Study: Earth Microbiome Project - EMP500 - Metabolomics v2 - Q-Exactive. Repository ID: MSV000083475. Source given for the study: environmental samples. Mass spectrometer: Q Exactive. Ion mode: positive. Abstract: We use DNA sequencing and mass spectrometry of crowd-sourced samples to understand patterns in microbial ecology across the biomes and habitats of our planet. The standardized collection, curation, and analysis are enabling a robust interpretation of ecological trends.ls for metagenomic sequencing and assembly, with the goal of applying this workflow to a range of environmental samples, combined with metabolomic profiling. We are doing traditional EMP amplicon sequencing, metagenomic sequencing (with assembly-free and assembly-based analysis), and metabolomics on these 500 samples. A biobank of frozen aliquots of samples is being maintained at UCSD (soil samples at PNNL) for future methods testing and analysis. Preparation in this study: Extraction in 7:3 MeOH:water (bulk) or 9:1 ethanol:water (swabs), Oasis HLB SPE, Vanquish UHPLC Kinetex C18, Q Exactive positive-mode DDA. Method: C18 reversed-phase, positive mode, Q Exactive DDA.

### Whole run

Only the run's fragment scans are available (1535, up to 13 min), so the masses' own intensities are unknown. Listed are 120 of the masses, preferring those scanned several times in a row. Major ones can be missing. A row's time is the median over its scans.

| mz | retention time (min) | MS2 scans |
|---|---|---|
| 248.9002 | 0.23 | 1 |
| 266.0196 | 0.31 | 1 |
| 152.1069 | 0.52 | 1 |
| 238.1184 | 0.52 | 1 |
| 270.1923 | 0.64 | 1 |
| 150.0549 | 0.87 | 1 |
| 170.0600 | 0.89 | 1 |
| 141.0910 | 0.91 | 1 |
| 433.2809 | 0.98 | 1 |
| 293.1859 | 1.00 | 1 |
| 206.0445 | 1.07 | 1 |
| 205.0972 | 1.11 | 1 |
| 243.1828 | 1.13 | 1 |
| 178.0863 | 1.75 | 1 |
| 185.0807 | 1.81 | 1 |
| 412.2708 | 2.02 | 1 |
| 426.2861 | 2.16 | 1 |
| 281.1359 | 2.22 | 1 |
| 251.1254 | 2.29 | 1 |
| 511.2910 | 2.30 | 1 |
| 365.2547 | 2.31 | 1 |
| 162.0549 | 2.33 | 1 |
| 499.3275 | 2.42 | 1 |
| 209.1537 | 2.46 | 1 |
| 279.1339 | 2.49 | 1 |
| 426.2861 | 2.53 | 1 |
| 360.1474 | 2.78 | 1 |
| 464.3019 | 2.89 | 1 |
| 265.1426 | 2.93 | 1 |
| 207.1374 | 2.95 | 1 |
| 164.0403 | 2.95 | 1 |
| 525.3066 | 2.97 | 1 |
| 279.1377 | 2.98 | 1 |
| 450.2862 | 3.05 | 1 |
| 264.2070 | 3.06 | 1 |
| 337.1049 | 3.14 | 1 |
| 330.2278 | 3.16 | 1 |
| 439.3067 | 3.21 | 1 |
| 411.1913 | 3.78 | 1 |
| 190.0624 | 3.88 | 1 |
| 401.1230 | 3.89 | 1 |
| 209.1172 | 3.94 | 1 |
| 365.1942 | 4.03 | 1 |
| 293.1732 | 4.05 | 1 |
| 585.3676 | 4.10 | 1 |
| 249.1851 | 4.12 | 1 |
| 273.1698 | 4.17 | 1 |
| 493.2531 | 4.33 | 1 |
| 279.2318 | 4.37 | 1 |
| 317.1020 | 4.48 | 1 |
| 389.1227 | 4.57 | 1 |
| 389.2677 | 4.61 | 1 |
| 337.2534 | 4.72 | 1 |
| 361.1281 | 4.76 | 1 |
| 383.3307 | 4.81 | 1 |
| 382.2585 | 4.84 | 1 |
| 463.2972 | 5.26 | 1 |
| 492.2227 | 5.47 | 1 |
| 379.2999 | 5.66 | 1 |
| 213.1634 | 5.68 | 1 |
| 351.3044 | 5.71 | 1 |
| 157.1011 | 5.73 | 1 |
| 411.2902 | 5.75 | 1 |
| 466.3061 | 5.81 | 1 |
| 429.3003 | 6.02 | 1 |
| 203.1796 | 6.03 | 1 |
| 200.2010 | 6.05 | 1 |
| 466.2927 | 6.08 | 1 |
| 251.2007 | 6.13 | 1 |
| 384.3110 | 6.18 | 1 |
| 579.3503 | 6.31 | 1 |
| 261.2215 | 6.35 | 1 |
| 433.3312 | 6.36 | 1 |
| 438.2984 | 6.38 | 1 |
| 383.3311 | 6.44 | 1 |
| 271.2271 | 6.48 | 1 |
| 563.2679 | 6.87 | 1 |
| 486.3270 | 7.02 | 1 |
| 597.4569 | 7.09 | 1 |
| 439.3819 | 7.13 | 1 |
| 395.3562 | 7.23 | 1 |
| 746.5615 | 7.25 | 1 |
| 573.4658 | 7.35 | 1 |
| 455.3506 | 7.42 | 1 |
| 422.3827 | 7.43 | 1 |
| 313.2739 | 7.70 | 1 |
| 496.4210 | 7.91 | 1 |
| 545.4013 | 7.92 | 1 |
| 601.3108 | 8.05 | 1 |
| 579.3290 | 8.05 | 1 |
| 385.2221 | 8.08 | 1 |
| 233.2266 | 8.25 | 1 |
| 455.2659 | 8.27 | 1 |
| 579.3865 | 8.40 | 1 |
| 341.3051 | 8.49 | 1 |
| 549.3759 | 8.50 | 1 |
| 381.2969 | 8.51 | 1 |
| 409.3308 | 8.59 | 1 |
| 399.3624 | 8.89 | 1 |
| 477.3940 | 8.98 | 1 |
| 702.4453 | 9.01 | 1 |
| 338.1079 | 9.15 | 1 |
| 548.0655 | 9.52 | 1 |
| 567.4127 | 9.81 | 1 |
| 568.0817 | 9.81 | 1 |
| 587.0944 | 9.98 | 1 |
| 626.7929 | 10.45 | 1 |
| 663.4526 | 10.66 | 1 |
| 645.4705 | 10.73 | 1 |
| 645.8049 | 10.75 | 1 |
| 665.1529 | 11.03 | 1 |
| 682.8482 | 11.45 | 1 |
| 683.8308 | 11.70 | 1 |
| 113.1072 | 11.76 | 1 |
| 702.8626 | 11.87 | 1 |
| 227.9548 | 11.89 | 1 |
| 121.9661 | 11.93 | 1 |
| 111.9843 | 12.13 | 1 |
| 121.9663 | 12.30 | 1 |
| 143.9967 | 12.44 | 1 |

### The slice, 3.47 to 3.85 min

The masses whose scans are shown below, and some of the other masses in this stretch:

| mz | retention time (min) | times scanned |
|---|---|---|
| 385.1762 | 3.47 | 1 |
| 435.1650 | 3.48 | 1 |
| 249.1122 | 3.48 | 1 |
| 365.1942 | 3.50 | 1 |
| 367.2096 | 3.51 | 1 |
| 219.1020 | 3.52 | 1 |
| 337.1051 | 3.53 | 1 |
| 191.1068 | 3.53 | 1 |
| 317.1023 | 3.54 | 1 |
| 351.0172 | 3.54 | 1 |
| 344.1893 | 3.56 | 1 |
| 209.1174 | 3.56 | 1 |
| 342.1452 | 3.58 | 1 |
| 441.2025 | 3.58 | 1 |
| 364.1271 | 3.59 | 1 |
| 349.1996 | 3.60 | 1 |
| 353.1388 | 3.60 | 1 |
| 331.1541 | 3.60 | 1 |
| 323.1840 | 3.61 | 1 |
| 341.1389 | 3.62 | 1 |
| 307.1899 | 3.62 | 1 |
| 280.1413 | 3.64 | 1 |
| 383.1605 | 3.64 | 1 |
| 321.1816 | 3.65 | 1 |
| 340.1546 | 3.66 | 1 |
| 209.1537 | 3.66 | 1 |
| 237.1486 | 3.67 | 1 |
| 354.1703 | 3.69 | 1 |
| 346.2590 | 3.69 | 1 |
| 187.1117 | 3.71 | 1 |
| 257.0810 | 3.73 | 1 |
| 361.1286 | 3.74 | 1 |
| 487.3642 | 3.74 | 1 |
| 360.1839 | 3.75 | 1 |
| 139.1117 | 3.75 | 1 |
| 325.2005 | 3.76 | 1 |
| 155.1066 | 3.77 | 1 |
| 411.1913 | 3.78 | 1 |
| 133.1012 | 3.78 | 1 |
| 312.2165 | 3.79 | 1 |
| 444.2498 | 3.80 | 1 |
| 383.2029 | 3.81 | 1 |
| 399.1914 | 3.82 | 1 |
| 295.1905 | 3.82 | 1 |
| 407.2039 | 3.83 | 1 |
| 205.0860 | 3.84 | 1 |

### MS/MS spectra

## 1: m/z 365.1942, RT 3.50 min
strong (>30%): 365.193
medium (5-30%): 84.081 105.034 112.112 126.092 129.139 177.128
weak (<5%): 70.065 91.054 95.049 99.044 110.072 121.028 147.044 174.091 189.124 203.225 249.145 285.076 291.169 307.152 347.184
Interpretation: Losses from the precursor: H2O to 347.184. Small ions: 129.139 C7H17N2+, 126.092 C7H12NO+, 112.112 C7H14N+, 110.072 C5H8N3+, 99.044 C5H7O2+, 95.049 C6H7O+, 91.054 C7H7+, 84.081 C5H10N+, 70.065 C4H8N+. Possible markers: 110.072 (histidine immonium), 91.054 (benzyl or tropylium), 84.081 (lysine or pipecolate immonium).

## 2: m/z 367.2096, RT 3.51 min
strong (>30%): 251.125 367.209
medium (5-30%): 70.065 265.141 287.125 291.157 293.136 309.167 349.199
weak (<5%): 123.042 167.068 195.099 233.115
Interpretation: C18H32NaO6+; most likely C18H32O6 as [M+Na]+. No structure assigned. (p = 0.87).
Assigned peaks:
  233.115 C12H18NaO3+ (C6H14O3 lost)
  251.125 C12H20NaO4+ (C6H12O2 lost)
  265.141 C13H22NaO4+ (C5H10O2 lost)
  291.157 C15H24NaO4+ (C3H8O2 lost)
  293.136 C14H22NaO5+ (C4H10O lost)
  309.167 C15H26NaO5+ (C3H6O lost)
  349.199 C18H30NaO5+ (H2O lost)
  367.209 precursor

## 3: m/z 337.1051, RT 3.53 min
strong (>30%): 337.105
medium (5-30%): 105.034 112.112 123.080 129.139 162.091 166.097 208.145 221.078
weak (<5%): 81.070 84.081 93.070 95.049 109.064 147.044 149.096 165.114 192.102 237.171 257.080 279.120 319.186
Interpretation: Small ions: 166.097 C8H12N3O+, 165.114 C8H13N4+, 149.096 C10H13O+, 129.139 C7H17N2+, 123.080 C8H11O+, 112.112 C7H14N+, 109.064 C7H9O+, 95.049 C6H7O+, 93.070 C7H9+, 84.081 C5H10N+, 81.070 C6H9+. Possible markers: 84.081 (lysine or pipecolate immonium).

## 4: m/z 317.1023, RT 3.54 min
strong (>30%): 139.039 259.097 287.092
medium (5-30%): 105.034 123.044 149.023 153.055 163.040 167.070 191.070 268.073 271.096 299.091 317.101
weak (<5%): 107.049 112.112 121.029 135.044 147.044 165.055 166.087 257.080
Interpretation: C17H17O6+; most likely C17H16O6 as [M+H]+. No structure assigned. (p = 0.88).
Assigned peaks:
  105.034 C7H5O+
  107.049 C7H7O+
  121.029 C7H5O2+ (C10H12O4 lost)
  123.044 C7H7O2+ (C10H10O4 lost)
  135.044 C8H7O2+ (C9H10O4 lost)
  139.039 C7H7O3+ (C10H10O3 lost)
  147.044 C9H7O2+ (C8H10O4 lost)
  149.023 C8H5O3+ (C9H12O3 lost)
  153.055 C8H9O3+ (C9H8O3 lost)
  163.040 C9H7O3+ (C8H10O3 lost)
  165.055 C9H9O3+ (C8H8O3 lost)
  167.070 C9H11O3+ (C8H6O3 lost)
  191.070 C11H11O3+ (C6H6O3 lost)
  259.097 C15H15O4+ (C2H2O2 lost)
  271.096 C16H15O4+ (CH2O2 lost)
  287.092 C16H15O5+ (CH2O lost)
  299.091 C17H15O5+ (H2O lost)
  317.101 precursor

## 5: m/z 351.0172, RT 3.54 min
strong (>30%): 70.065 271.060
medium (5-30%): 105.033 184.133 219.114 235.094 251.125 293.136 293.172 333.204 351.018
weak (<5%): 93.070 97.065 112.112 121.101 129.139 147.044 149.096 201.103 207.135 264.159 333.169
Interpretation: Losses from the precursor: SO3 to 271.060. Small ions: 70.065 C4H8N+. Possible markers: 70.065 (proline immonium).

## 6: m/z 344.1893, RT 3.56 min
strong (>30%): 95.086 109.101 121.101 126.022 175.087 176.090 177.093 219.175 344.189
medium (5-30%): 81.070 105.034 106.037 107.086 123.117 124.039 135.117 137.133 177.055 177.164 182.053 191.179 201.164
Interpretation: Small ions: 137.133 C10H17+, 135.117 C10H15+, 124.039 C6H6NO2+, 123.117 C9H15+, 121.101 C9H13+, 109.101 C8H13+, 107.086 C8H11+, 95.086 C7H11+, 81.070 C6H9+.

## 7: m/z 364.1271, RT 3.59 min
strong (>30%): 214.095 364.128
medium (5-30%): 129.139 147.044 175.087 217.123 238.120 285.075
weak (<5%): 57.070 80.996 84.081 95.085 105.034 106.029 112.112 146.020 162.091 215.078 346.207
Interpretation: Composition C18H19N3NaO4+; not identified further. This scan alone may not settle the call. (p = 0.94).
Assigned peaks:
  57.070 C4H9+
  80.996 C4HO2+
  84.081 C5H10N+
  95.085 C7H11+
  105.034 C7H5O+
  106.029 C6H4NO+
  112.112 C7H14N+
  146.020 C3H4N3O4+
  147.044 C9H7O2+
  162.091 C10H12NO+
  175.087 C10H11N2O+ (C8H8NNaO3 lost)
  214.095 C10H13N3NaO+ (C8H6O3 lost)
  217.123 C14H17O2+ (C4H2N3NaO2 lost)
  238.120 C14H17NNaO+ (C4H2N2O3 lost)
  364.128 precursor

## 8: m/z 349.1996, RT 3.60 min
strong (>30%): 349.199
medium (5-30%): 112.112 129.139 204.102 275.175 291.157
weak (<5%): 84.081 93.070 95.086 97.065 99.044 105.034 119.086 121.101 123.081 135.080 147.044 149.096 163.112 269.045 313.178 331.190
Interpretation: Losses from the precursor: H2O to 331.190, 2 H2O to 313.178. Small ions: 163.112 C11H15O+, 149.096 C10H13O+, 135.080 C9H11O+, 129.139 C7H17N2+, 123.081 C8H11O+, 121.101 C9H13+, 119.086 C9H11+, 112.112 C7H14N+, 99.044 C5H7O2+, 97.065 C6H9O+, 95.086 C7H11+, 93.070 C7H9+, 84.081 C5H10N+.

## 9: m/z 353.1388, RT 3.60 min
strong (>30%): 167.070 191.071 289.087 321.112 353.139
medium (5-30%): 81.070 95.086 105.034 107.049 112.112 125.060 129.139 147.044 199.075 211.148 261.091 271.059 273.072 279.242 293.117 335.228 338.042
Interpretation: Tentative composition C21H21O5+. (p = 0.79).
Assigned peaks:
  81.070 C6H9+
  95.086 C7H11+
  105.034 C7H5O+
  107.049 C7H7O+
  125.060 C7H9O2+
  147.044 C9H7O2+
  167.070 C9H11O3+ (C12H10O2 lost)
  191.071 C11H11O3+ (C10H10O2 lost)
  199.075 C13H11O2+ (C8H10O3 lost)
  261.091 C18H13O2+ (C3H8O3 lost)
  289.087 C19H13O3+
  293.117 C19H17O3+ (C2H4O2 lost)
  321.112 C20H17O4+ (CH4O lost)
  353.139 precursor

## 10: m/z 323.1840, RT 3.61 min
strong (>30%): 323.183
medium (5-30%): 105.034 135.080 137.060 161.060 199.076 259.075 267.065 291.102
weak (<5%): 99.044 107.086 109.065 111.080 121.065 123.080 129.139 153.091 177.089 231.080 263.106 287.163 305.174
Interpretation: Losses from the precursor: H2O to 305.174, 2 H2O to 287.163. Small ions: 153.091 C9H13O2+, 135.080 C9H11O+, 129.139 C7H17N2+, 123.080 C8H11O+, 121.065 C8H9O+, 111.080 C7H11O+, 109.065 C7H9O+, 107.086 C8H11+, 99.044 C5H7O2+.

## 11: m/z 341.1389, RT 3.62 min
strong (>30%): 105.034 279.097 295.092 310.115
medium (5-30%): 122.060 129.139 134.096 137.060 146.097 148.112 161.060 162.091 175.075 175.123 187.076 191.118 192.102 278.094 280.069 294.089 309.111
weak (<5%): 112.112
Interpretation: Tentative composition C20H21O5+. This scan alone may not settle the call. Much of the strong signal is not assigned to this ion.

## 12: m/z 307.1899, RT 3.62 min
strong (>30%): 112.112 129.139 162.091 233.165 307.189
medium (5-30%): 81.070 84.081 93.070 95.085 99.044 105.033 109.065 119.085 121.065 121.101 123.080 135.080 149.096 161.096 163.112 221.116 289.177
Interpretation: Small ions: 163.112 C11H15O+, 149.096 C10H13O+, 135.080 C9H11O+, 129.139 C7H17N2+, 123.080 C8H11O+, 121.101 C9H13+, 121.065 C8H9O+, 119.085 C9H11+, 112.112 C7H14N+, 109.065 C7H9O+, 99.044 C5H7O2+, 95.085 C7H11+, 93.070 C7H9+, 84.081 C5H10N+, 81.070 C6H9+.

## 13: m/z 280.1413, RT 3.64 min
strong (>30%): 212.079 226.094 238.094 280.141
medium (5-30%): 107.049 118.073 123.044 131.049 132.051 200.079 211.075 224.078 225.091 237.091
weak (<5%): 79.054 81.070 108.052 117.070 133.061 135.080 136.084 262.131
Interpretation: Losses from the precursor: C3H6 to 238.094, C4H8 to 224.078, C5H8 to 212.079. Small ions: 135.080 C9H11O+, 117.070 C9H9+, 107.049 C7H7O+, 81.070 C6H9+, 79.054 C6H7+.

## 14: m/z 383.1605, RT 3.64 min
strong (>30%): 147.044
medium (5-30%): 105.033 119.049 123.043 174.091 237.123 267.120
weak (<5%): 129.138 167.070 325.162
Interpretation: C21H23N2O5+; most likely C21H22N2O5 as [M+H]+. No structure assigned. (p = 0.99).
Chance of each structure for C21H22N2O5 [M+H]+:
  O=C(C=Cc1ccc(O)cc1)NC(CCCNC(=O)c1ccccc1)C(=O)O (in silico), p=0.08
  O=C(C=Cc1ccc(O)cc1)NCCCC(NC(=O)c1ccccc1)C(=O)O (in silico), p=0.07
  none of these, p=0.85
Assigned peaks:
  105.033 C7H5O+
  119.049 C8H7O+
  147.044 C9H7O2+
  174.091 C11H12NO+
  237.123 C12H17N2O3+ (C9H6O2 lost)

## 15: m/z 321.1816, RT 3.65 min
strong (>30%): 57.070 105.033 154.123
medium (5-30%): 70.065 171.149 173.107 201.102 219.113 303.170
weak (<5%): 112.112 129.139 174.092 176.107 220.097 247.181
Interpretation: C17H25N2O4+; most likely C17H24N2O4 as [M+H]+. No structure assigned. (p = 0.89).
Assigned peaks:
  57.070 C4H9+
  70.065 C4H8N+
  105.033 C7H5O+
  129.139 C7H17N2+ (C10H8O4 lost)
  154.123 C9H16NO+ (C8H9NO3 lost)
  171.149 C9H19N2O+ (C8H6O3 lost)
  173.107 C11H13N2+ (C6H12O4 lost)
  201.102 C12H13N2O+ (C5H12O3 lost)
  219.113 C12H15N2O2+ (C5H10O2 lost)
  220.097 C12H14NO3+ (C5H11NO lost)
  303.170 C17H23N2O3+ (H2O lost)

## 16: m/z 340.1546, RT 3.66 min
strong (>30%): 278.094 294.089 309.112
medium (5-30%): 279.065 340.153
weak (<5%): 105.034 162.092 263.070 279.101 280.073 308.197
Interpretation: [M+H]+ of C20H21NO4. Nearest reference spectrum Nantenine, c12cc3c(cc1-c1c(OC)c(OC)cc4c1C(C2)N(C)CC4)OCO3; the fit is partial, so an isomer is as likely. The isomer crebanine (COc1ccc2c(c1OC)CC1c3c(cc4c(c3-2)OCO4)CCN1C) fits about as well. Belongs to Alkaloids and derivatives > Aporphines.
Assigned peaks:
  263.070 C17H11O3+
  278.094 C18H14O3+•
  279.101 C18H15O3+ (C2H7NO lost)
  294.089 C18H14O4+•
  309.112 C19H17O4+ (CH5N lost)
  340.153 precursor

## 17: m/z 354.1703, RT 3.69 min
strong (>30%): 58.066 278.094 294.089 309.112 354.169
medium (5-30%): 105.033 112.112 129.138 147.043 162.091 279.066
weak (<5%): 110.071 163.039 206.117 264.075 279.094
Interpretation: Composition C21H24NO4+; not identified further. (p = 1.00).
Assigned peaks:
  58.066 C3H8N+
  105.033 C7H5O+
  112.112 C7H14N+
  147.043 C9H7O2+
  162.091 C10H12NO+ (C11H12O3 lost)
  278.094 C18H14O3+•
  294.089 C18H14O4+•
  309.112 C19H17O4+ (C2H7N lost)
  354.169 precursor

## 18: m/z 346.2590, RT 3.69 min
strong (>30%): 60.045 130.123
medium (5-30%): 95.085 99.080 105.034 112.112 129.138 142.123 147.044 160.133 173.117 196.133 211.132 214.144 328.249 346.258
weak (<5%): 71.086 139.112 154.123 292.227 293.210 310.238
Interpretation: C18H36NO5+; most likely C18H35NO5 as [M+H]+. No structure assigned. This scan alone may not settle the call. (p = 0.79).
Assigned peaks:
  60.045 C2H6NO+
  95.085 C7H11+
  99.080 C6H11O+
  105.034 C7H5O+
  112.112 C7H14N+
  130.123 C7H16NO+
  139.112 C9H15O+
  142.123 C8H16NO+
  147.044 C9H7O2+
  154.123 C9H16NO+ (C9H20O4 lost)
  160.133 C8H18NO2+ (C10H18O3 lost)
  173.117 C9H17O3+ (C9H19NO2 lost)
  214.144 C11H20NO3+ (C7H16O2 lost)
  293.210 C18H29O3+ (2 H2O + NH3 lost)
  310.238 C18H32NO3+ (2 H2O lost)
  328.249 C18H34NO4+ (H2O lost)
  346.258 precursor

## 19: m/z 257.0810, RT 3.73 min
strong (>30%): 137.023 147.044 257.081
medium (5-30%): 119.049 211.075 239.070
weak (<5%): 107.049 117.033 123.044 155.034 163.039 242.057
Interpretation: C15H12O4, seen as [M+H]+. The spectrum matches isoliquiritigenin, O=C(C=Cc1ccc(O)cc1)c1ccc(O)cc1O (MSI level 2). Could also be Liquiritigenin (O=C1CC(c2ccc(O)cc2)Oc2cc(O)ccc21). Class: Phenylpropanoids and polyketides / Linear 1,3-diarylpropanoids.
Assigned peaks:
  117.033 C8H5O+ (C7H8O3 lost)
  119.049 C8H7O+ (C7H6O3 lost)
  123.044 C7H7O2+ (C8H6O2 lost)
  137.023 C7H5O3+ (C8H8O lost)
  147.044 C9H7O2+ (C6H6O2 lost)
  155.034 C7H7O4+ (C8H6 lost)
  163.039 C9H7O3+ (C6H6O lost)
  211.075 C14H11O2+ (CH2O2 lost)
  239.070 C15H11O3+ (H2O lost)
  257.081 precursor

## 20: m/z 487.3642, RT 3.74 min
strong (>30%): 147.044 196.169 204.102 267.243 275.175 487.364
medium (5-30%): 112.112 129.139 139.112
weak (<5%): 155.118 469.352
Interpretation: Tentative composition C28H47N4O3+. (p = 0.80).
Assigned peaks:
  112.112 C7H14N+
  129.139 C7H17N2+
  139.112 C9H15O+
  147.044 C9H7O2+
  196.169 C12H22NO+
  204.102 C12H14NO2+
  267.243 C16H31N2O+
  275.175 C16H23N2O2+
  487.364 precursor

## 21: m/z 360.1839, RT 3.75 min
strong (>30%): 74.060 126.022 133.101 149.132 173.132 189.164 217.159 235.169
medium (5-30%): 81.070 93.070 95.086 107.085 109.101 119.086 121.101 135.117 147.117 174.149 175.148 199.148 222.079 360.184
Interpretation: Tentative composition C17H30NO5S+. (p = 0.74).
Assigned peaks:
  74.060 C3H8NO+
  81.070 C6H9+
  93.070 C7H9+
  95.086 C7H11+
  107.085 C8H11+
  109.101 C8H13+
  119.086 C9H11+
  121.101 C9H13+
  126.022 C2H8NO3S+
  133.101 C10H13+
  135.117 C10H15+
  147.117 C11H15+
  149.132 C11H17+
  173.132 C13H17+
  174.149 C9H20NO2+ (C8H10O3S lost)
  175.148 C13H19+ (C4H11NO5S lost)
  189.164 C14H21+ (C3H9NO5S lost)
  199.148 C15H19+
  217.159 C15H21O+
  222.079 C8H16NO4S+ (C9H14O lost)
  235.169 C15H23O2+ (C2H7NO3S lost)
  360.184 precursor

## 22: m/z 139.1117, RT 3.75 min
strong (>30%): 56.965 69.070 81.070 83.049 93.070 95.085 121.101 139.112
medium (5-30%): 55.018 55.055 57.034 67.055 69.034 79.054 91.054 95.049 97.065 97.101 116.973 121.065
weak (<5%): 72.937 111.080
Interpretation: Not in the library, but it fragments like Perillaldehyde (C=C(C)C1CC=C(C=O)CC1) offset by -12.0000 = -C. That gives C9H14O ([M+H]+). The link is tentative.
Assigned peaks:
  55.018 C3H3O+ (C6H12 lost)
  55.055 C4H7+ (C5H8O lost)
  57.034 C3H5O+ (C6H10 lost)
  67.055 C5H7+ (C4H8O lost)
  69.034 C4H5O+ (C5H10 lost)
  69.070 C5H9+ (C4H6O lost)
  79.054 C6H7+ (C3H8O lost)
  81.070 C6H9+ (C3H6O lost)
  83.049 C5H7O+ (C4H8 lost)
  91.054 C7H7+
  93.070 C7H9+ (C2H6O lost)
  95.049 C6H7O+ (C3H8 lost)
  95.085 C7H11+ (C2H4O lost)
  97.065 C6H9O+ (C3H6 lost)
  97.101 C7H13+ (C2H2O lost)
  111.080 C7H11O+ (C2H4 lost)
  121.101 C9H13+ (H2O lost)
  139.112 precursor

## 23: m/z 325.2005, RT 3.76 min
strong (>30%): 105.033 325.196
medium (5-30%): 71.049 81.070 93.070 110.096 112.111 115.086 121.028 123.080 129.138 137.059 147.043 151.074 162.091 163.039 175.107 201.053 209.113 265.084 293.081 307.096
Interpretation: Small ions: 110.096 C7H12N+, 93.070 C7H9+, 81.070 C6H9+, 71.049 C4H7O+.

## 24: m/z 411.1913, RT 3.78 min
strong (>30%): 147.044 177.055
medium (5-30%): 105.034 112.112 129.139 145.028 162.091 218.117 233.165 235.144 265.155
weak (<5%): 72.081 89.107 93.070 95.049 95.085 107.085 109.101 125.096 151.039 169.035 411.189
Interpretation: C23H27N2O5+; most likely C23H26N2O5 as [M+H]+. No structure assigned. (p = 0.92). Likely class: Cinnamic acids and derivatives.
Chance of each structure for C23H26N2O5 [M+H]+:
  COc1cc(C=CC(=O)NCCCCNC(=O)C=Cc2ccc(O)cc2)ccc1O, p=0.52
  Coumaroyl feruloylputrescine, COc1cc(C=CC(=O)N(CCCCN)C(=O)C=Cc2ccc(O)cc2)ccc1O, p=0.06
  none of these, p=0.42
Assigned peaks:
  89.107 C4H13N2+
  105.034 C7H5O+
  112.112 C7H14N+
  125.096 C8H13O+
  129.139 C7H17N2+
  145.028 C9H5O2+
  147.044 C9H7O2+
  162.091 C10H12NO+
  177.055 C10H9O3+
  218.117 C13H16NO2+ (C10H11NO3 lost)
  233.165 C14H21N2O+ (C9H6O4 lost)
  235.144 C13H19N2O2+ (C10H8O3 lost)
  265.155 C14H21N2O3+ (C9H6O2 lost)
  411.189 precursor

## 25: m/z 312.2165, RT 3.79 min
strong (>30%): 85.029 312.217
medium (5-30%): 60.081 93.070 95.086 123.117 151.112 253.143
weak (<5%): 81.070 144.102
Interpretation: acylcarnitine; CAR 10:2; C17H29NO4; [M+H]+. Double-bond position and branching are not determined.
Assigned peaks:
  60.081 C3H10N+
  85.029 C4H5O2+
  93.070 C7H9+
  95.086 C7H11+
  123.117 C9H15+ (C8H15NO4 lost)
  151.112 C10H15O+ (C7H15NO3 lost)
  253.143 C14H21O4+ (C3H9N lost)
  312.217 precursor

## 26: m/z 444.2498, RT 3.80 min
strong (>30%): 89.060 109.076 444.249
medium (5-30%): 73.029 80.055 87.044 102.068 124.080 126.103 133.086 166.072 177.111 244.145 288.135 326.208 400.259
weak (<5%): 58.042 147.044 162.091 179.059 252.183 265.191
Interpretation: Losses from the precursor: CO2 to 400.259. Candidate ion formulas, none certain: C24H34N3O5+ 0.79. The first would be C24H33N3O5 as [M+H]+. Under C24H34N3O5+: fragments: 400.259 C23H34N3O3+, 326.208 C16H28N3O4+, 288.135 C15H18N3O3+, 265.191 C15H25N2O2+, 244.145 C14H18N3O+, 179.059 C12H7N2+, 166.072 C5H12NO5+, 162.091 C10H12NO+, 147.044 C9H7O2+, 126.103 C6H12N3+, 109.076 C6H9N2+, 87.044 C4H7O2+, 73.029 C3H5O2+.

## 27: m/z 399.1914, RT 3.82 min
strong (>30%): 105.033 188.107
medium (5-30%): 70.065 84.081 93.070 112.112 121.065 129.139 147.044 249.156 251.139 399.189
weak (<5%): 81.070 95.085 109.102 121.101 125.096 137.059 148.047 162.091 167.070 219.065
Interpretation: C22H27N2O5+; most likely C22H26N2O5 as [M+H]+. No structure assigned. (p = 0.78).
Assigned peaks:
  70.065 C4H8N+
  84.081 C5H10N+
  93.070 C7H9+
  95.085 C7H11+
  105.033 C7H5O+
  112.112 C7H14N+
  121.065 C8H9O+
  129.139 C7H17N2+
  147.044 C9H7O2+
  162.091 C10H12NO+
  167.070 C9H11O3+
  188.107 C12H14NO+
  251.139 C13H19N2O3+ (C9H8O2 lost)
  399.189 precursor

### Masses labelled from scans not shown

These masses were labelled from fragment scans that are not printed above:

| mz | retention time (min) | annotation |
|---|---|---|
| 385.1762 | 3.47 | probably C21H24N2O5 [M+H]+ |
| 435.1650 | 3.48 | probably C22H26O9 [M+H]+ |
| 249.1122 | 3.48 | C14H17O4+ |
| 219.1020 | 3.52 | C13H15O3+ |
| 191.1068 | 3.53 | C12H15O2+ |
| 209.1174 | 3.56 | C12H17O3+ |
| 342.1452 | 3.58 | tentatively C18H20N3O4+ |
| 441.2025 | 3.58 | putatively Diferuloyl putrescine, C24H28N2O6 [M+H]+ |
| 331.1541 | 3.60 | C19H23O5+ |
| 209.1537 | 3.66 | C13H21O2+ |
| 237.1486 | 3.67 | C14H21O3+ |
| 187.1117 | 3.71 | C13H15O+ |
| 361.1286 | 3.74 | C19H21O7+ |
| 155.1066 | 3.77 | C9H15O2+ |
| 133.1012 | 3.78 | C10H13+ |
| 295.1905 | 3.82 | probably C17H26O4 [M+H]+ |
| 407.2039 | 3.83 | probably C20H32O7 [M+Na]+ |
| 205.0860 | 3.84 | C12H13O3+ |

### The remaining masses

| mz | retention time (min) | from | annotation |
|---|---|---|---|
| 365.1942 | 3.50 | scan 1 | no label |
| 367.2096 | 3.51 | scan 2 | probably C18H32O6 [M+Na]+ |
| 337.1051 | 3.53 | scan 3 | no label |
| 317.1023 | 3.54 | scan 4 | probably C17H16O6 [M+H]+ |
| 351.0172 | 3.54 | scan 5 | no label |
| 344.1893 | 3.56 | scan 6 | no label |
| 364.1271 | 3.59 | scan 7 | probably C18H19N3NaO4+ |
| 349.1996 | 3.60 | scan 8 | no label |
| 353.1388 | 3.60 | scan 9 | tentatively C21H21O5+ |
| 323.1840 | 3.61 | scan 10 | no label |
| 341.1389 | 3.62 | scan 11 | tentatively C20H21O5+ (the spectrum may be mixed) |
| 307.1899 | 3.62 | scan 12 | no label |
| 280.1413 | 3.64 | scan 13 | no label |
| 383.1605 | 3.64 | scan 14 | probably C21H22N2O5 [M+H]+ |
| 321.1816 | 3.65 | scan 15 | probably C17H24N2O4 [M+H]+ |
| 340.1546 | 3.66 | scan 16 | tentatively Nantenine or an isomer, C20H21NO4 [M+H]+ |
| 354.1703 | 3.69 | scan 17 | C21H24NO4+ |
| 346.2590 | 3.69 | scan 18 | probably C18H35NO5 [M+H]+ |
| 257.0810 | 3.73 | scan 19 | putatively isoliquiritigenin or an isomer, C15H12O4 [M+H]+ |
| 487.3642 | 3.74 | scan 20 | tentatively C28H47N4O3+ |
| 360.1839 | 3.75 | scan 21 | tentatively C17H30NO5S+ |
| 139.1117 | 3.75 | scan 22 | probably C9H14O [M+H]+ |
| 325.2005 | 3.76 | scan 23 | no label |
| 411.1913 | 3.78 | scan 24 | probably C23H26N2O5 [M+H]+ |
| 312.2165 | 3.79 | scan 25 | CAR 10:2, C17H29NO4 [M+H]+ |
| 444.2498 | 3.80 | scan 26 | no label |
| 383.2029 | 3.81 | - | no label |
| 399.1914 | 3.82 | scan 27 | probably C22H26N2O5 [M+H]+ |